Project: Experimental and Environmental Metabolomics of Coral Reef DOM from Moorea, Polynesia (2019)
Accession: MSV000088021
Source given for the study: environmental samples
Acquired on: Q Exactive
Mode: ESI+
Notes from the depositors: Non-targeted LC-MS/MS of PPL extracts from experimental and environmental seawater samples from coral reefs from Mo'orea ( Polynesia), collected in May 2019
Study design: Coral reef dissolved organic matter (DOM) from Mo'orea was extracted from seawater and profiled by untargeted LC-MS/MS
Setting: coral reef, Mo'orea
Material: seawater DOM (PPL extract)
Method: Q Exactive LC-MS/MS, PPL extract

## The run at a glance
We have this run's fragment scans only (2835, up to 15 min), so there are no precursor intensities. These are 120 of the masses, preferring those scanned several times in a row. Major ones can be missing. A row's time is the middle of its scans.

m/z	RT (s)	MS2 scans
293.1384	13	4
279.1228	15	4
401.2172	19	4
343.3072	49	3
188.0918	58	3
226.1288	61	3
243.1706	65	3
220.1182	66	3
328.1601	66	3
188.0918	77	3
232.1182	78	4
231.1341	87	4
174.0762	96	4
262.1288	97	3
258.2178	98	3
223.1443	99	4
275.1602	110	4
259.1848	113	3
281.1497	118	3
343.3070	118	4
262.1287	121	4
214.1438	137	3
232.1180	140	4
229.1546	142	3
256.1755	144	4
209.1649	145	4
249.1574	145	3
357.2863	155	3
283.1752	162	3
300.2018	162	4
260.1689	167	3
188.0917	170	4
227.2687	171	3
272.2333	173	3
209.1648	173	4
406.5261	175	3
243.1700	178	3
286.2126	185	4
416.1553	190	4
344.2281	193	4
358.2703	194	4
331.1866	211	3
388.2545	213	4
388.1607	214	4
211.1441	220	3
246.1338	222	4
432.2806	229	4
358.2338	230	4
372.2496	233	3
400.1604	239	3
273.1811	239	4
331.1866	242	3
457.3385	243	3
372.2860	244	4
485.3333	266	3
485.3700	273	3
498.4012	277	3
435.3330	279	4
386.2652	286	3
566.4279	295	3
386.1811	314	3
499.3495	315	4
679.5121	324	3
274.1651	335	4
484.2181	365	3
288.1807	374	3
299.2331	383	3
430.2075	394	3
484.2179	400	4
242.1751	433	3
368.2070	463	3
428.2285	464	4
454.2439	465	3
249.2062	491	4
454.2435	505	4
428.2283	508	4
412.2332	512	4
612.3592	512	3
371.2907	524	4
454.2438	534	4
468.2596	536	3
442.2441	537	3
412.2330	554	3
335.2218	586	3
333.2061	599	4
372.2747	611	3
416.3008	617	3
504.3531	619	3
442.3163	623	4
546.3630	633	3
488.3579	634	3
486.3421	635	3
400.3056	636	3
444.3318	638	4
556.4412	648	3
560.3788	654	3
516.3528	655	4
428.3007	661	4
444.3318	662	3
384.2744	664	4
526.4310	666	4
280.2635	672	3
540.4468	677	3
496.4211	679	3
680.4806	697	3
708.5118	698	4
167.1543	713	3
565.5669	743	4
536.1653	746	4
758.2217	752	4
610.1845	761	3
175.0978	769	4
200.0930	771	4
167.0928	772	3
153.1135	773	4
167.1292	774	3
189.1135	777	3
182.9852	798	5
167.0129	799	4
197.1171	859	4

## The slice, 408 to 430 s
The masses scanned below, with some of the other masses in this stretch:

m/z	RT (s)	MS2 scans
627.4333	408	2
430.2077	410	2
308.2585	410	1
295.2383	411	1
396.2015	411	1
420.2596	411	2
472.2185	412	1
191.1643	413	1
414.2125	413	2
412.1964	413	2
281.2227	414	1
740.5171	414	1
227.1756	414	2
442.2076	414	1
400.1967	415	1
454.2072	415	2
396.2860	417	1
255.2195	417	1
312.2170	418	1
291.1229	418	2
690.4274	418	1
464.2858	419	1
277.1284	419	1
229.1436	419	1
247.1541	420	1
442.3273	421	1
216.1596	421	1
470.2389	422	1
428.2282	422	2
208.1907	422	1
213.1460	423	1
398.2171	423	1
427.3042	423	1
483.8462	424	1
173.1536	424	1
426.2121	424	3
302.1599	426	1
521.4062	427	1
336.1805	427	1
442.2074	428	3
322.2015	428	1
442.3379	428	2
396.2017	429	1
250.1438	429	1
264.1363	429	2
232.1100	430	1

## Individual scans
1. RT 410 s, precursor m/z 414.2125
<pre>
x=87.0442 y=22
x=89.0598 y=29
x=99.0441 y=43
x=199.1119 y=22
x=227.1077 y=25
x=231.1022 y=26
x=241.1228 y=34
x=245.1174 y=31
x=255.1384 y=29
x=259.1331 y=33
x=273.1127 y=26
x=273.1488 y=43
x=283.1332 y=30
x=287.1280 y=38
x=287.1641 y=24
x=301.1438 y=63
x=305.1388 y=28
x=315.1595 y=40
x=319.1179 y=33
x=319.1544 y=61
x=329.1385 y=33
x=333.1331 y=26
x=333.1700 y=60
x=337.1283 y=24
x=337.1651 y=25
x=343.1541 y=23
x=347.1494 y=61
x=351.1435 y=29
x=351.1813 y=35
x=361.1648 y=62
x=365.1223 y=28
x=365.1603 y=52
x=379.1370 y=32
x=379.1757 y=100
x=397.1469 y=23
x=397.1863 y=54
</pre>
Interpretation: Ion C20H32NO8+, likely [M+NH4]+ of C20H28O8; structure open.
Peak assignments: 87.0442 C4H7O2+; 89.0598 C4H9O2+; 99.0441 C5H7O2+; 199.1119 C14H15O+; 227.1077 C15H15O2+; 255.1384 C17H19O2+; 273.1488 C17H21O3+; 283.1332 C18H19O3+; 287.1280 C17H19O4+; 287.1641 C18H23O3+; 301.1438 C18H21O4+; 305.1388 C17H21O5+; 315.1595 C19H23O4+; 319.1179 C17H19O6+; 319.1544 C18H23O5+; 329.1385 C19H21O5+; 333.1331 C18H21O6+; 333.1700 C19H25O5+; 337.1283 C17H21O7+; 337.1651 C18H25O6+ (C2H7NO2 lost); 343.1541 C20H23O5+; 347.1494 C19H23O6+; 351.1435 C18H23O7+; 351.1813 C19H27O6+ (CH5NO2 lost); 361.1648 C20H25O6+ (2 H2O + NH3 lost); 365.1603 C19H25O7+; 379.1757 C20H27O7+ (H2O + NH3 lost); 397.1863 C20H29O8+ (NH3 lost)

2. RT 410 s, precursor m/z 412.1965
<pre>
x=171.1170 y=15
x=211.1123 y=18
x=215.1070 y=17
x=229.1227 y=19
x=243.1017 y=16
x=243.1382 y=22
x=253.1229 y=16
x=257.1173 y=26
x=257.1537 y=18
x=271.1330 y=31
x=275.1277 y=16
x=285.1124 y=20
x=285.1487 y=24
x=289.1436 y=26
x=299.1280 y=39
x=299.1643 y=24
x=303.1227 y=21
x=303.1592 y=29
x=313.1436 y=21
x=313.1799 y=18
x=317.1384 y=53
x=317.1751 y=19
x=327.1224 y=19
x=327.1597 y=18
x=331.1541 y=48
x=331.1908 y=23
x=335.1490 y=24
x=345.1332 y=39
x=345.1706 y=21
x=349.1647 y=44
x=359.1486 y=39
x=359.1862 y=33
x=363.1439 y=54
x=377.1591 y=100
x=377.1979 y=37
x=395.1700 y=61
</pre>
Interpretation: Ion C20H30NO8+, likely [M+NH4]+ of C20H26O8; structure open.
Peak assignments: 171.1170 C13H15+; 211.1123 C15H15O+; 215.1070 C14H15O2+; 229.1227 C15H17O2+; 243.1382 C16H19O2+; 253.1229 C17H17O2+; 257.1537 C17H21O2+; 271.1330 C17H19O3+; 275.1277 C16H19O4+; 285.1124 C17H17O4+; 285.1487 C18H21O3+; 289.1436 C17H21O4+; 299.1280 C18H19O4+; 299.1643 C19H23O3+; 303.1227 C17H19O5+; 303.1592 C18H23O4+; 313.1436 C19H21O4+; 317.1384 C18H21O5+; 317.1751 C19H25O4+ (CH5NO4 lost); 327.1224 C19H19O5+; 331.1541 C19H23O5+; 335.1490 C18H23O6+ (C2H7NO2 lost); 345.1332 C19H21O6+; 349.1647 C19H25O6+ (CH5NO2 lost); 359.1486 C20H23O6+ (2 H2O + NH3 lost); 363.1439 C19H23O7+; 377.1591 C20H25O7+ (H2O + NH3 lost); 395.1700 C20H27O8+ (NH3 lost)

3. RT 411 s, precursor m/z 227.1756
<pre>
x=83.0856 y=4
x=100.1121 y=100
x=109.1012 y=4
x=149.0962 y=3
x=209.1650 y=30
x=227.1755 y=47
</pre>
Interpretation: Composition C12H23N2O2+; not identified further.
Peak assignments: 83.0856 C6H11+; 100.1121 C6H14N+; 209.1650 C12H21N2O+ (H2O lost); 227.1755 C12H23N2O2+ (precursor)

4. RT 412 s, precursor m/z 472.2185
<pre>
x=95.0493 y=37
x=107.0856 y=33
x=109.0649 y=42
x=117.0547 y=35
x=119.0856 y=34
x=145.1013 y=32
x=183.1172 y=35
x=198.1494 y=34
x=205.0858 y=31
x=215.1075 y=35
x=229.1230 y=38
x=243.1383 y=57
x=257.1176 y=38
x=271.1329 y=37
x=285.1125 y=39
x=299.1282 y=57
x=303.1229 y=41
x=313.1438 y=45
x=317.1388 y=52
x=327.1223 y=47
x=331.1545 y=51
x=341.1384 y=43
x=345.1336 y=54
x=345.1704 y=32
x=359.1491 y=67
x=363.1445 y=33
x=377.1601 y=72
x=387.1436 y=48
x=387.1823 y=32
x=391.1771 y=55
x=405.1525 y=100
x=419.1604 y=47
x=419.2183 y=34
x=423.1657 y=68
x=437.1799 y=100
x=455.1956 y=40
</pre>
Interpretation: Composition C22H34NO10+; not identified further.
Peak assignments: 95.0493 C6H7O+; 107.0856 C8H11+; 109.0649 C7H9O+; 117.0547 C5H9O3+; 119.0856 C9H11+; 145.1013 C11H13+; 183.1172 C14H15+; 198.1494 C11H20NO2+; 205.0858 C12H13O3+; 215.1075 C14H15O2+; 229.1230 C15H17O2+; 243.1383 C16H19O2+; 257.1176 C16H17O3+; 313.1438 C19H21O4+; 327.1223 C19H19O5+; 331.1545 C19H23O5+; 341.1384 C20H21O5+; 345.1336 C19H21O6+; 345.1704 C20H25O5+; 359.1491 C20H23O6+; 363.1445 C19H23O7+; 377.1601 C20H25O7+; 387.1436 C21H23O7+; 423.1657 C21H27O9+; 437.1799 C22H29O9+ (H2O + NH3 lost)

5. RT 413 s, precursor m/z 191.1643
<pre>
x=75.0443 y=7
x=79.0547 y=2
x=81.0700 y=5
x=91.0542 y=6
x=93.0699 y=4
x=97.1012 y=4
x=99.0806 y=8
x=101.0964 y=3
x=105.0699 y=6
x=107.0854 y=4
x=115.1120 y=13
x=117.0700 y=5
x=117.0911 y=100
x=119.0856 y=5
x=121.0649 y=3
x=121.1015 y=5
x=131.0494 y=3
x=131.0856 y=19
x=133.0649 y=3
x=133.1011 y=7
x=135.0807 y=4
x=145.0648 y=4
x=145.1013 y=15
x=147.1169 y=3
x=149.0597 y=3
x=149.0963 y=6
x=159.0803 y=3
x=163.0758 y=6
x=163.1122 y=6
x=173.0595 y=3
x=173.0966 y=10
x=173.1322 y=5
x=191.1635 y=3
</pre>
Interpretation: Ion C10H23O3+, likely [M+H]+ of C10H22O3; structure open.
Peak assignments: 75.0443 C3H7O2+; 81.0700 C6H9+; 99.0806 C6H11O+; 107.0854 C8H11+; 115.1120 C7H15O+ (C3H8O2 lost); 117.0911 C6H13O2+ (C4H10O lost); 121.1015 C9H13+; 191.1635 C10H23O3+ (precursor)

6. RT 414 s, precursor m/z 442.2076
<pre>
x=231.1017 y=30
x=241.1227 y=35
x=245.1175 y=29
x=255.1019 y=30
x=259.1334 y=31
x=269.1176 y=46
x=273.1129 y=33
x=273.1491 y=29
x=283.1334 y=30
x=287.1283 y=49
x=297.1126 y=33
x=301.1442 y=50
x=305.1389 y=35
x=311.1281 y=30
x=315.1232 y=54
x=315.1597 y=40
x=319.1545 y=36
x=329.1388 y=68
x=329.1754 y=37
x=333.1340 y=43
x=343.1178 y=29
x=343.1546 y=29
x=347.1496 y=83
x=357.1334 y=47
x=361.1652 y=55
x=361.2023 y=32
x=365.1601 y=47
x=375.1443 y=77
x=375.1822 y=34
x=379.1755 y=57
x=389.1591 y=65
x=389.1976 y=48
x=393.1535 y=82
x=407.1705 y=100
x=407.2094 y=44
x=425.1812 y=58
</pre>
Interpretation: Ion C21H32NO9+, likely [M+NH4]+ of C21H28O9; structure open.
Peak assignments: 231.1017 C14H15O3+; 241.1227 C16H17O2+; 245.1175 C15H17O3+; 259.1334 C16H19O3+; 273.1491 C17H21O3+; 283.1334 C18H19O3+; 297.1126 C18H17O4+; 301.1442 C18H21O4+; 305.1389 C17H21O5+; 311.1281 C19H19O4+; 315.1232 C18H19O5+; 315.1597 C19H23O4+; 319.1545 C18H23O5+; 329.1388 C19H21O5+; 329.1754 C20H25O4+; 333.1340 C18H21O6+; 343.1178 C19H19O6+; 343.1546 C20H23O5+; 347.1496 C19H23O6+; 357.1334 C20H21O6+; 361.1652 C20H25O6+; 365.1601 C19H25O7+ (C2H7NO2 lost); 375.1443 C20H23O7+; 379.1755 C20H27O7+ (CH5NO2 lost); 389.1591 C21H25O7+ (2 H2O + NH3 lost); 393.1535 C20H25O8+; 407.1705 C21H27O8+ (H2O + NH3 lost); 425.1812 C21H29O9+ (NH3 lost)

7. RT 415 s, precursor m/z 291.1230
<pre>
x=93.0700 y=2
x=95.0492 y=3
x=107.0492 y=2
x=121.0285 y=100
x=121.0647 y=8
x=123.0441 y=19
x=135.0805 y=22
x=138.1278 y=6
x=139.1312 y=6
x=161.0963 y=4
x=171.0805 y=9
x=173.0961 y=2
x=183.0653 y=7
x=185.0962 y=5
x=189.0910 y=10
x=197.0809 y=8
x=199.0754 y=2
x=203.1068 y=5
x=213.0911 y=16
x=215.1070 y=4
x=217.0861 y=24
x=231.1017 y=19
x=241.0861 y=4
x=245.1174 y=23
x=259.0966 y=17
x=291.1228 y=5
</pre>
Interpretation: Composition C16H19O5+; not identified further.
Peak assignments: 121.0285 C7H5O2+; 121.0647 C8H9O+; 123.0441 C7H7O2+; 135.0805 C9H11O+; 171.0805 C12H11O+; 183.0653 C9H11O4+; 185.0962 C13H13O+; 189.0910 C12H13O2+; 197.0809 C10H13O4+ (C6H6O lost); 203.1068 C13H15O2+ (C3H4O3 lost); 213.0911 C14H13O2+ (C2H6O3 lost); 217.0861 C13H13O3+ (C3H6O2 lost); 231.1017 C14H15O3+ (C2H4O2 lost); 241.0861 C15H13O3+; 245.1174 C15H17O3+ (CH2O2 lost); 259.0966 C15H15O4+ (CH4O lost); 291.1228 C16H19O5+ (precursor)

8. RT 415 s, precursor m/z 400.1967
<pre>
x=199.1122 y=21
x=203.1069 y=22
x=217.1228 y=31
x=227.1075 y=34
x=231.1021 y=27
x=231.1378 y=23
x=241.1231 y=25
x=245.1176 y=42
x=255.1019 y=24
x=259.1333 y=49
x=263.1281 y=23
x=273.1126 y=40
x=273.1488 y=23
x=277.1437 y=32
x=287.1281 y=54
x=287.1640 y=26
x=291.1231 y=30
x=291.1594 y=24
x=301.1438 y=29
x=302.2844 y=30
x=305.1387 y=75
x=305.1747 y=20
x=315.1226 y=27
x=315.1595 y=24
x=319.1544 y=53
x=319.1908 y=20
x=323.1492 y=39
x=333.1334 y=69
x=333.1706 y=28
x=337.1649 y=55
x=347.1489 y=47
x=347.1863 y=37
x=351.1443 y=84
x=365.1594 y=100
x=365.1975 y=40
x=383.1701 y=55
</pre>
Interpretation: Ion C19H30NO8+, likely [M+NH4]+ of C19H26O8; structure open.
Peak assignments: 199.1122 C14H15O+; 203.1069 C13H15O2+; 217.1228 C14H17O2+; 231.1378 C15H19O2+; 241.1231 C16H17O2+; 255.1019 C16H15O3+; 259.1333 C16H19O3+; 263.1281 C15H19O4+; 273.1126 C16H17O4+; 273.1488 C17H21O3+; 277.1437 C16H21O4+; 287.1281 C17H19O4+; 287.1640 C18H23O3+; 291.1231 C16H19O5+; 291.1594 C17H23O4+; 301.1438 C18H21O4+; 305.1387 C17H21O5+; 305.1747 C18H25O4+ (CH5NO4 lost); 315.1226 C18H19O5+; 319.1544 C18H23O5+; 323.1492 C17H23O6+ (C2H7NO2 lost); 333.1334 C18H21O6+; 337.1649 C18H25O6+ (CH5NO2 lost); 347.1489 C19H23O6+ (2 H2O + NH3 lost); 351.1443 C18H23O7+; 365.1594 C19H25O7+ (H2O + NH3 lost); 383.1701 C19H27O8+ (NH3 lost)

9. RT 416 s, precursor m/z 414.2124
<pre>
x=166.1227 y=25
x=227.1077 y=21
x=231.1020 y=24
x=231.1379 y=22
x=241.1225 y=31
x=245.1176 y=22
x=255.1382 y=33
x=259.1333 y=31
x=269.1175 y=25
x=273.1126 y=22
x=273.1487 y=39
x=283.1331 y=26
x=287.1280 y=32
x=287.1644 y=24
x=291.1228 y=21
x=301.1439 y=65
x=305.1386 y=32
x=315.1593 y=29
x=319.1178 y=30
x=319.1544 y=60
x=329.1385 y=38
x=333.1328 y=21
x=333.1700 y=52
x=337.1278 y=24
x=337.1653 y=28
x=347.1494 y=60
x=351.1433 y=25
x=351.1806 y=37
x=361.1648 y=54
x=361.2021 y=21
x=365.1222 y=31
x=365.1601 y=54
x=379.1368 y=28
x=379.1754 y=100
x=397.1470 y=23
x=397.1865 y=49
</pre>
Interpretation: Composition C20H32NO8+; not identified further.
Peak assignments: 166.1227 C10H16NO+; 227.1077 C15H15O2+; 231.1379 C15H19O2+; 255.1382 C17H19O2+; 269.1175 C17H17O3+; 273.1487 C17H21O3+; 283.1331 C18H19O3+; 287.1280 C17H19O4+; 287.1644 C18H23O3+; 301.1439 C18H21O4+; 305.1386 C17H21O5+; 315.1593 C19H23O4+; 319.1178 C17H19O6+; 319.1544 C18H23O5+; 329.1385 C19H21O5+; 333.1328 C18H21O6+; 333.1700 C19H25O5+; 337.1278 C17H21O7+; 337.1653 C18H25O6+ (C2H7NO2 lost); 347.1494 C19H23O6+; 351.1433 C18H23O7+; 351.1806 C19H27O6+ (CH5NO2 lost); 361.1648 C20H25O6+ (2 H2O + NH3 lost); 365.1601 C19H25O7+; 379.1754 C20H27O7+ (H2O + NH3 lost); 397.1865 C20H29O8+ (NH3 lost)

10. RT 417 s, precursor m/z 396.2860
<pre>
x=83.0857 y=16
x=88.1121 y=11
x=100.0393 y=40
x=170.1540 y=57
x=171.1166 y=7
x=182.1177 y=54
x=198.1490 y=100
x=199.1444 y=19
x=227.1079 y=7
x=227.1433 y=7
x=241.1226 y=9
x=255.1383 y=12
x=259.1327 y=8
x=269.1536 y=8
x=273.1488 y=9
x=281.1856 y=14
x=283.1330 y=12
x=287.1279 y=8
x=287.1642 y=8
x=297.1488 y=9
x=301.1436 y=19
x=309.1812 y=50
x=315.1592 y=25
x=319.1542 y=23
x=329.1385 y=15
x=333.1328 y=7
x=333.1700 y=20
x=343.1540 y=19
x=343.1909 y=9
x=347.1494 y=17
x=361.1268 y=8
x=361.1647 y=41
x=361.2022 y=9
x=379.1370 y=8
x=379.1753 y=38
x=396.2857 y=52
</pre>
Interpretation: Composition C21H38N3O4+; not identified further. A better scan would help confirm this.
Peak assignments: 83.0857 C6H11+; 88.1121 C5H14N+; 100.0393 C4H6NO2+; 170.1540 C10H20NO+; 171.1166 C13H15+; 182.1177 C10H16NO2+; 198.1490 C11H20NO2+; 199.1444 C10H19N2O2+; 281.1856 C15H25N2O3+; 309.1812 C16H25N2O4+ (C5H13N lost); 396.2857 C21H38N3O4+ (precursor)

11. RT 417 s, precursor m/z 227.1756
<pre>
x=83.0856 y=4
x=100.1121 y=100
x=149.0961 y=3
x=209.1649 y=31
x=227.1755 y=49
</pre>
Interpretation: Composition C12H23N2O2+; not identified further.
Peak assignments: 83.0856 C6H11+; 100.1121 C6H14N+; 209.1649 C12H21N2O+ (H2O lost); 227.1755 C12H23N2O2+ (precursor)

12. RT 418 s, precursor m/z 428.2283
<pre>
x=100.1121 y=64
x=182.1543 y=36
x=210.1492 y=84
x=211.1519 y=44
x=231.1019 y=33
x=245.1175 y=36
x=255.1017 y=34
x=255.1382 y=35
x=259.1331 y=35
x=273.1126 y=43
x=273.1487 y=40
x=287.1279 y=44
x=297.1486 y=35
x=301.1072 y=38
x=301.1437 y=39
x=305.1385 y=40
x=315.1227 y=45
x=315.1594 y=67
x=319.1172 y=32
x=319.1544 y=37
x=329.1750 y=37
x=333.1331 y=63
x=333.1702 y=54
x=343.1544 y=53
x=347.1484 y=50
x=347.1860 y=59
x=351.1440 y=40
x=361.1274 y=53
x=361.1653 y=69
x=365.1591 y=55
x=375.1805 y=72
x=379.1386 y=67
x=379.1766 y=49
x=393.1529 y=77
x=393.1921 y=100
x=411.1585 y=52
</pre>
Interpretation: Composition C21H34NO8+; not identified further.
Peak assignments: 182.1543 C11H20NO+; 210.1492 C12H20NO2+; 231.1019 C14H15O3+; 297.1486 C19H21O3+; 301.1437 C18H21O4+; 315.1227 C18H19O5+; 315.1594 C19H23O4+; 319.1544 C18H23O5+; 329.1750 C20H25O4+; 333.1331 C18H21O6+; 333.1702 C19H25O5+; 343.1544 C20H23O5+; 347.1484 C19H23O6+; 347.1860 C20H27O5+; 351.1440 C18H23O7+; 361.1653 C20H25O6+; 365.1591 C19H25O7+; 375.1805 C21H27O6+ (2 H2O + NH3 lost); 379.1766 C20H27O7+; 393.1921 C21H29O7+ (H2O + NH3 lost)

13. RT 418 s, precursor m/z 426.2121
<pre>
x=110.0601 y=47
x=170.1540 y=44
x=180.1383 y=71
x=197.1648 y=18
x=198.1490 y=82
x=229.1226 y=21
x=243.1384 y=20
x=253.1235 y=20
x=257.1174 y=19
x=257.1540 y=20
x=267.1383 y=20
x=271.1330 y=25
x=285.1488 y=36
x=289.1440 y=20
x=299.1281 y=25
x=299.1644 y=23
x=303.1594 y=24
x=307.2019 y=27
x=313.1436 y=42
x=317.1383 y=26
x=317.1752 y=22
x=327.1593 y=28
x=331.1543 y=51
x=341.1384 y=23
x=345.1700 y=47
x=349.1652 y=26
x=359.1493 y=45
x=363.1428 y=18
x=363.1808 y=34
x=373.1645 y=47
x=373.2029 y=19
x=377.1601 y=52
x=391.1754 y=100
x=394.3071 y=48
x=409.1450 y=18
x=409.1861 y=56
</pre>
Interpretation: Composition C21H32NO8+; not identified further.
Peak assignments: 170.1540 C10H20NO+; 180.1383 C11H18NO+; 198.1490 C11H20NO2+; 229.1226 C15H17O2+; 243.1384 C16H19O2+; 257.1540 C17H21O2+; 267.1383 C18H19O2+; 285.1488 C18H21O3+; 289.1440 C17H21O4+; 299.1281 C18H19O4+; 299.1644 C19H23O3+; 303.1594 C18H23O4+; 313.1436 C19H21O4+; 317.1383 C18H21O5+; 317.1752 C19H25O4+; 327.1593 C20H23O4+; 331.1543 C19H23O5+; 341.1384 C20H21O5+; 345.1700 C20H25O5+; 349.1652 C19H25O6+ (C2H7NO2 lost); 359.1493 C20H23O6+; 363.1428 C19H23O7+; 363.1808 C20H27O6+ (CH5NO2 lost); 373.1645 C21H25O6+ (2 H2O + NH3 lost); 377.1601 C20H25O7+; 391.1754 C21H27O7+ (H2O + NH3 lost); 409.1861 C21H29O8+ (NH3 lost)

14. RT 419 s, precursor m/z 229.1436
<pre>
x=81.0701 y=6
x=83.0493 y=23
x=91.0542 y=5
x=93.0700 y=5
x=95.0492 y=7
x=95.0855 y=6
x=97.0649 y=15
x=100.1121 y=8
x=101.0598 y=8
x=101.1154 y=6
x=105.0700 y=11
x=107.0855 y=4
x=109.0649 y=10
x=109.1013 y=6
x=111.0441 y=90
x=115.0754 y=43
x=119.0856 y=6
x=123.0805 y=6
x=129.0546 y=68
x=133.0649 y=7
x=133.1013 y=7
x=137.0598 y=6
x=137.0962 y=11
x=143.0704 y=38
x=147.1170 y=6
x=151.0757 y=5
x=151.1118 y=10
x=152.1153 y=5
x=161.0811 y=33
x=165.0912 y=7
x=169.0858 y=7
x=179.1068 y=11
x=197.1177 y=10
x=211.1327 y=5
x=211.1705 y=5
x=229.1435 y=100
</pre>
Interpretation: Composition C12H21O4+; not identified further.
Chance of each structure for C12H20O4 [M+H]+: 0.06 C=CCCCOC(=O)CCCCCC(=O)O (in silico); 0.04 1,7-dioxacyclotetradecane-8,14-dione, O=C1CCCCCC(=O)OCCCCCO1; 0.90 other
Peak assignments: 81.0701 C6H9+; 83.0493 C5H7O+; 91.0542 C7H7+; 93.0700 C7H9+; 95.0492 C6H7O+; 95.0855 C7H11+; 97.0649 C6H9O+; 101.0598 C5H9O2+; 105.0700 C8H9+; 107.0855 C8H11+; 109.0649 C7H9O+; 109.1013 C8H13+; 111.0441 C6H7O2+; 115.0754 C6H11O2+; 119.0856 C9H11+; 123.0805 C8H11O+; 129.0546 C6H9O3+; 133.0649 C9H9O+; 133.1013 C10H13+; 137.0962 C9H13O+ (C3H8O3 lost); 143.0704 C7H11O3+ (C5H10O lost); 147.1170 C11H15+; 151.0757 C9H11O2+; 151.1118 C10H15O+ (C2H6O3 lost); 161.0811 C7H13O4+ (C5H8 lost); 165.0912 C10H13O2+; 169.0858 C9H13O3+ (C3H8O lost); 179.1068 C11H15O2+; 197.1177 C11H17O3+ (CH4O lost); 211.1327 C12H19O3+ (H2O lost); 229.1435 C12H21O4+ (precursor)

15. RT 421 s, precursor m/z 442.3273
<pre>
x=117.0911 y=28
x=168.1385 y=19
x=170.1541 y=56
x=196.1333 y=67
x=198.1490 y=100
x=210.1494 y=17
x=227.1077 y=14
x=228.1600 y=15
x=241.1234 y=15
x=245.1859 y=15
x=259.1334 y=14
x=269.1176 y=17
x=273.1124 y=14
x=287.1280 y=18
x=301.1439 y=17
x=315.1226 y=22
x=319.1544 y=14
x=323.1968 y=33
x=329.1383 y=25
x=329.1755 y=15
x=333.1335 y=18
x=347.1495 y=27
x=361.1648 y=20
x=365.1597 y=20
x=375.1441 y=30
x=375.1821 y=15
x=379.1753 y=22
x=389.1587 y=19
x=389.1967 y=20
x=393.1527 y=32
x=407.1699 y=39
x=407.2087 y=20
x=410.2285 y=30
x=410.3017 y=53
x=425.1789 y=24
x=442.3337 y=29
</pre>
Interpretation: Tentative composition C23H44N3O5+. Much of the strong signal is not assigned to this ion.

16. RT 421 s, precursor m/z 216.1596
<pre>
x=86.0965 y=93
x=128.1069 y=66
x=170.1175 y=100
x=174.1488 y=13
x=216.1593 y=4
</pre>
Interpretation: C11H21NO3, seen as [M+H]+; assigned to Ethyl 3-(N-butylacetamido)propionate, CCCCN(CCC(=O)OCC)C(C)=O. Class: Carboxylic acids and derivatives.
Chance of each structure for C11H21NO3 [M+H]+: 0.96 Ethyl 3-(N-butylacetamido)propionate, CCCCN(CCC(=O)OCC)C(C)=O; 0.04 other
Peak assignments: 86.0965 C5H12N+; 128.1069 C7H14NO+ (C4H8O2 lost); 170.1175 C9H16NO2+ (C2H6O lost); 174.1488 C9H20NO2+ (C2H2O lost); 216.1593 C11H22NO3+ (precursor)

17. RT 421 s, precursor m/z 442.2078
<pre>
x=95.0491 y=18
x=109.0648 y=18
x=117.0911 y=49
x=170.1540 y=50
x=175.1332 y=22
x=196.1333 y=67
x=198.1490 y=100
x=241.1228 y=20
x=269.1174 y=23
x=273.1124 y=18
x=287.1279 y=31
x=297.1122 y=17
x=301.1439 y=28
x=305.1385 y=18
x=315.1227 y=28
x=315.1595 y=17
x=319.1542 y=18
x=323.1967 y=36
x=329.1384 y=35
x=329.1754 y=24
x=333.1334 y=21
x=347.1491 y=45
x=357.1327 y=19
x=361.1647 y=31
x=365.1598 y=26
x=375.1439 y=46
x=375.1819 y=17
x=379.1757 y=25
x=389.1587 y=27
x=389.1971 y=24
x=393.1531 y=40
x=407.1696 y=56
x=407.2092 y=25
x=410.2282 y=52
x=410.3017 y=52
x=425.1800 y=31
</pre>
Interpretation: Composition C21H32NO9+; not identified further.
Peak assignments: 95.0491 C6H7O+; 109.0648 C7H9O+; 117.0911 C6H13O2+; 170.1540 C10H20NO+; 175.1332 C9H19O3+; 196.1333 C11H18NO2+; 198.1490 C11H20NO2+; 241.1228 C16H17O2+; 297.1122 C18H17O4+; 301.1439 C18H21O4+; 305.1385 C17H21O5+; 315.1227 C18H19O5+; 315.1595 C19H23O4+; 319.1542 C18H23O5+; 329.1384 C19H21O5+; 329.1754 C20H25O4+; 333.1334 C18H21O6+; 347.1491 C19H23O6+; 357.1327 C20H21O6+; 361.1647 C20H25O6+; 365.1598 C19H25O7+ (C2H7NO2 lost); 375.1439 C20H23O7+; 379.1757 C20H27O7+ (CH5NO2 lost); 389.1587 C21H25O7+ (2 H2O + NH3 lost); 407.1696 C21H27O8+ (H2O + NH3 lost); 425.1800 C21H29O9+ (NH3 lost)

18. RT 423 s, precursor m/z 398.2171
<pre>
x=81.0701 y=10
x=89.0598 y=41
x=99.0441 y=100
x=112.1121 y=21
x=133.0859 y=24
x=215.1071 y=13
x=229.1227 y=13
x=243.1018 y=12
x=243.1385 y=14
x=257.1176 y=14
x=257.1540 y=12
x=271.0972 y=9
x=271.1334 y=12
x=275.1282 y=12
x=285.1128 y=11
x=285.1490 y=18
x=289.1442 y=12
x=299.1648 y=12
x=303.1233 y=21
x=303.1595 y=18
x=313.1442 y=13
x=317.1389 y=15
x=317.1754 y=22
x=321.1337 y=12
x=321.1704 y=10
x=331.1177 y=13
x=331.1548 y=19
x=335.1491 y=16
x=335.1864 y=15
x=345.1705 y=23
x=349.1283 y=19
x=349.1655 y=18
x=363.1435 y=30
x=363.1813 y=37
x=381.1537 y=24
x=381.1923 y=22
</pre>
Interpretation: Composition C20H32NO7+; not identified further.
Peak assignments: 81.0701 C6H9+; 89.0598 C4H9O2+; 99.0441 C5H7O2+; 133.0859 C6H13O3+; 215.1071 C14H15O2+; 257.1540 C17H21O2+; 271.1334 C17H19O3+; 285.1128 C17H17O4+; 285.1490 C18H21O3+; 289.1442 C17H21O4+; 299.1648 C19H23O3+; 303.1233 C17H19O5+; 303.1595 C18H23O4+; 313.1442 C19H21O4+; 317.1389 C18H21O5+; 317.1754 C19H25O4+; 321.1337 C17H21O6+; 321.1704 C18H25O5+ (C2H7NO2 lost); 331.1548 C19H23O5+; 335.1491 C18H23O6+; 335.1864 C19H27O5+ (CH5NO2 lost); 345.1705 C20H25O5+ (2 H2O + NH3 lost); 349.1655 C19H25O6+; 363.1813 C20H27O6+ (H2O + NH3 lost); 381.1923 C20H29O7+ (NH3 lost)

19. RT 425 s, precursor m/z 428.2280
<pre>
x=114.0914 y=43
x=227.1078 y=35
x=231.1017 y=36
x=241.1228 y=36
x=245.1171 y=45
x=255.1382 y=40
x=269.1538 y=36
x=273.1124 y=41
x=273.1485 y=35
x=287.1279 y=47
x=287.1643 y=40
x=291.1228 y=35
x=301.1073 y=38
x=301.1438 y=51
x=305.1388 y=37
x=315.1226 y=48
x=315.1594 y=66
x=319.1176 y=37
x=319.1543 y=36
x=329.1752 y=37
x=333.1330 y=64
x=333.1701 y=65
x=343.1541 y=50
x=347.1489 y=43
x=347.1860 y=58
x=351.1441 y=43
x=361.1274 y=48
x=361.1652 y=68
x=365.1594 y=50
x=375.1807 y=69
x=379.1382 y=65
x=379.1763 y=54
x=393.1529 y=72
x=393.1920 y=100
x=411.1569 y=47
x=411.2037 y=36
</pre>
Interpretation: Composition C21H34NO8+; not identified further.
Peak assignments: 231.1017 C14H15O3+; 269.1538 C18H21O2+; 287.1643 C18H23O3+; 301.1438 C18H21O4+; 315.1226 C18H19O5+; 315.1594 C19H23O4+; 319.1543 C18H23O5+; 329.1752 C20H25O4+; 333.1330 C18H21O6+; 333.1701 C19H25O5+; 343.1541 C20H23O5+; 347.1489 C19H23O6+; 347.1860 C20H27O5+; 351.1441 C18H23O7+; 361.1652 C20H25O6+; 365.1594 C19H25O7+; 375.1807 C21H27O6+ (2 H2O + NH3 lost); 379.1763 C20H27O7+; 393.1920 C21H29O7+ (H2O + NH3 lost)

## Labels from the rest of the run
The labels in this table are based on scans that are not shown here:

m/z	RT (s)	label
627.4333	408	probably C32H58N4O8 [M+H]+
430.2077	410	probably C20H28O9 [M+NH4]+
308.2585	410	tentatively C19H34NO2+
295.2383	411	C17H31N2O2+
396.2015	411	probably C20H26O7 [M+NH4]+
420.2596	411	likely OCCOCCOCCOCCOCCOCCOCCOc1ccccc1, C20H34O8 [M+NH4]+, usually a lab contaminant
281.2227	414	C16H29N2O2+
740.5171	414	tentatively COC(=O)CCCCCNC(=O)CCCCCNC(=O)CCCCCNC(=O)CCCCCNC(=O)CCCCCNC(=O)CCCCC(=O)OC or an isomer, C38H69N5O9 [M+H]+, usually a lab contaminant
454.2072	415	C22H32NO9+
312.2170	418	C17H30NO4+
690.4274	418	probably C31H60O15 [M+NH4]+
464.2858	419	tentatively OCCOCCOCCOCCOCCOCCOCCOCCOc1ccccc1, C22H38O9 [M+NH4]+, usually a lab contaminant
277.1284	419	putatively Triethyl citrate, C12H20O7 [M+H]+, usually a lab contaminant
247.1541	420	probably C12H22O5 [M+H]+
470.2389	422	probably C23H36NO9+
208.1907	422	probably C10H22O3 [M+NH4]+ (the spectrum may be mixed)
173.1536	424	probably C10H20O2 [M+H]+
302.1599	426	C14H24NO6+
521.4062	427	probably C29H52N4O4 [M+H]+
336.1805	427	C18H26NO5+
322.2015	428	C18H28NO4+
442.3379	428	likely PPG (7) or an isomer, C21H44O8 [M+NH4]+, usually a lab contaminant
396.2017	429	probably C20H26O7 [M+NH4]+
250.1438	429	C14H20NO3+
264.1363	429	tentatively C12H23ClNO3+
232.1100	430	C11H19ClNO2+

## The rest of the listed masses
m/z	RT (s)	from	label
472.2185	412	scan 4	C22H34NO10+
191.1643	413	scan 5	probably C10H22O3 [M+H]+
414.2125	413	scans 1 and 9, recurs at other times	probably C20H28O8 [M+NH4]+ (perhaps background, or a peak's tail)
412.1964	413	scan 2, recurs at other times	probably C20H26O8 [M+NH4]+ (perhaps background, or a peak's tail)
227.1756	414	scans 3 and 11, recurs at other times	C12H23N2O2+ (perhaps background, or a peak's tail)
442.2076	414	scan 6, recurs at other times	probably C21H28O9 [M+NH4]+ (perhaps background, or a peak's tail)
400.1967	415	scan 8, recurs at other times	probably C19H26O8 [M+NH4]+ (perhaps background, or a peak's tail)
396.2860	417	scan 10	probably C21H38N3O4+
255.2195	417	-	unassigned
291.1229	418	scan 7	C16H19O5+
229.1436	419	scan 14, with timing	probably [M+H-H2O]+ of the molecule that gives 247.1541 (C12H22O5)
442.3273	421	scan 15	tentatively C23H44N3O5+ (the spectrum may be mixed)
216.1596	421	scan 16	Ethyl 3-(N-butylacetamido)propionate, C11H21NO3 [M+H]+
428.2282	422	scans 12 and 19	C21H34NO8+
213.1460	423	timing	probably [M+Na]+ of the molecule that gives 208.1907 (C10H22O3)
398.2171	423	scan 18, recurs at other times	C20H32NO7+ (perhaps background, or a peak's tail)
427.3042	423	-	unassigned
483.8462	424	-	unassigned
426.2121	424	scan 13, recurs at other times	C21H32NO8+ (perhaps background, or a peak's tail)
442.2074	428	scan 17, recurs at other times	C21H32NO9+ (perhaps background, or a peak's tail)

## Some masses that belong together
- At 420 s, 2 masses probably come from one molecule, C12H22O5: 247.1541 [M+H]+ and 229.1436 [M+H-H2O]+.
- At 422 s, 2 masses probably come from one molecule, C10H22O3: 208.1907 [M+NH4]+ and 213.1460 [M+Na]+.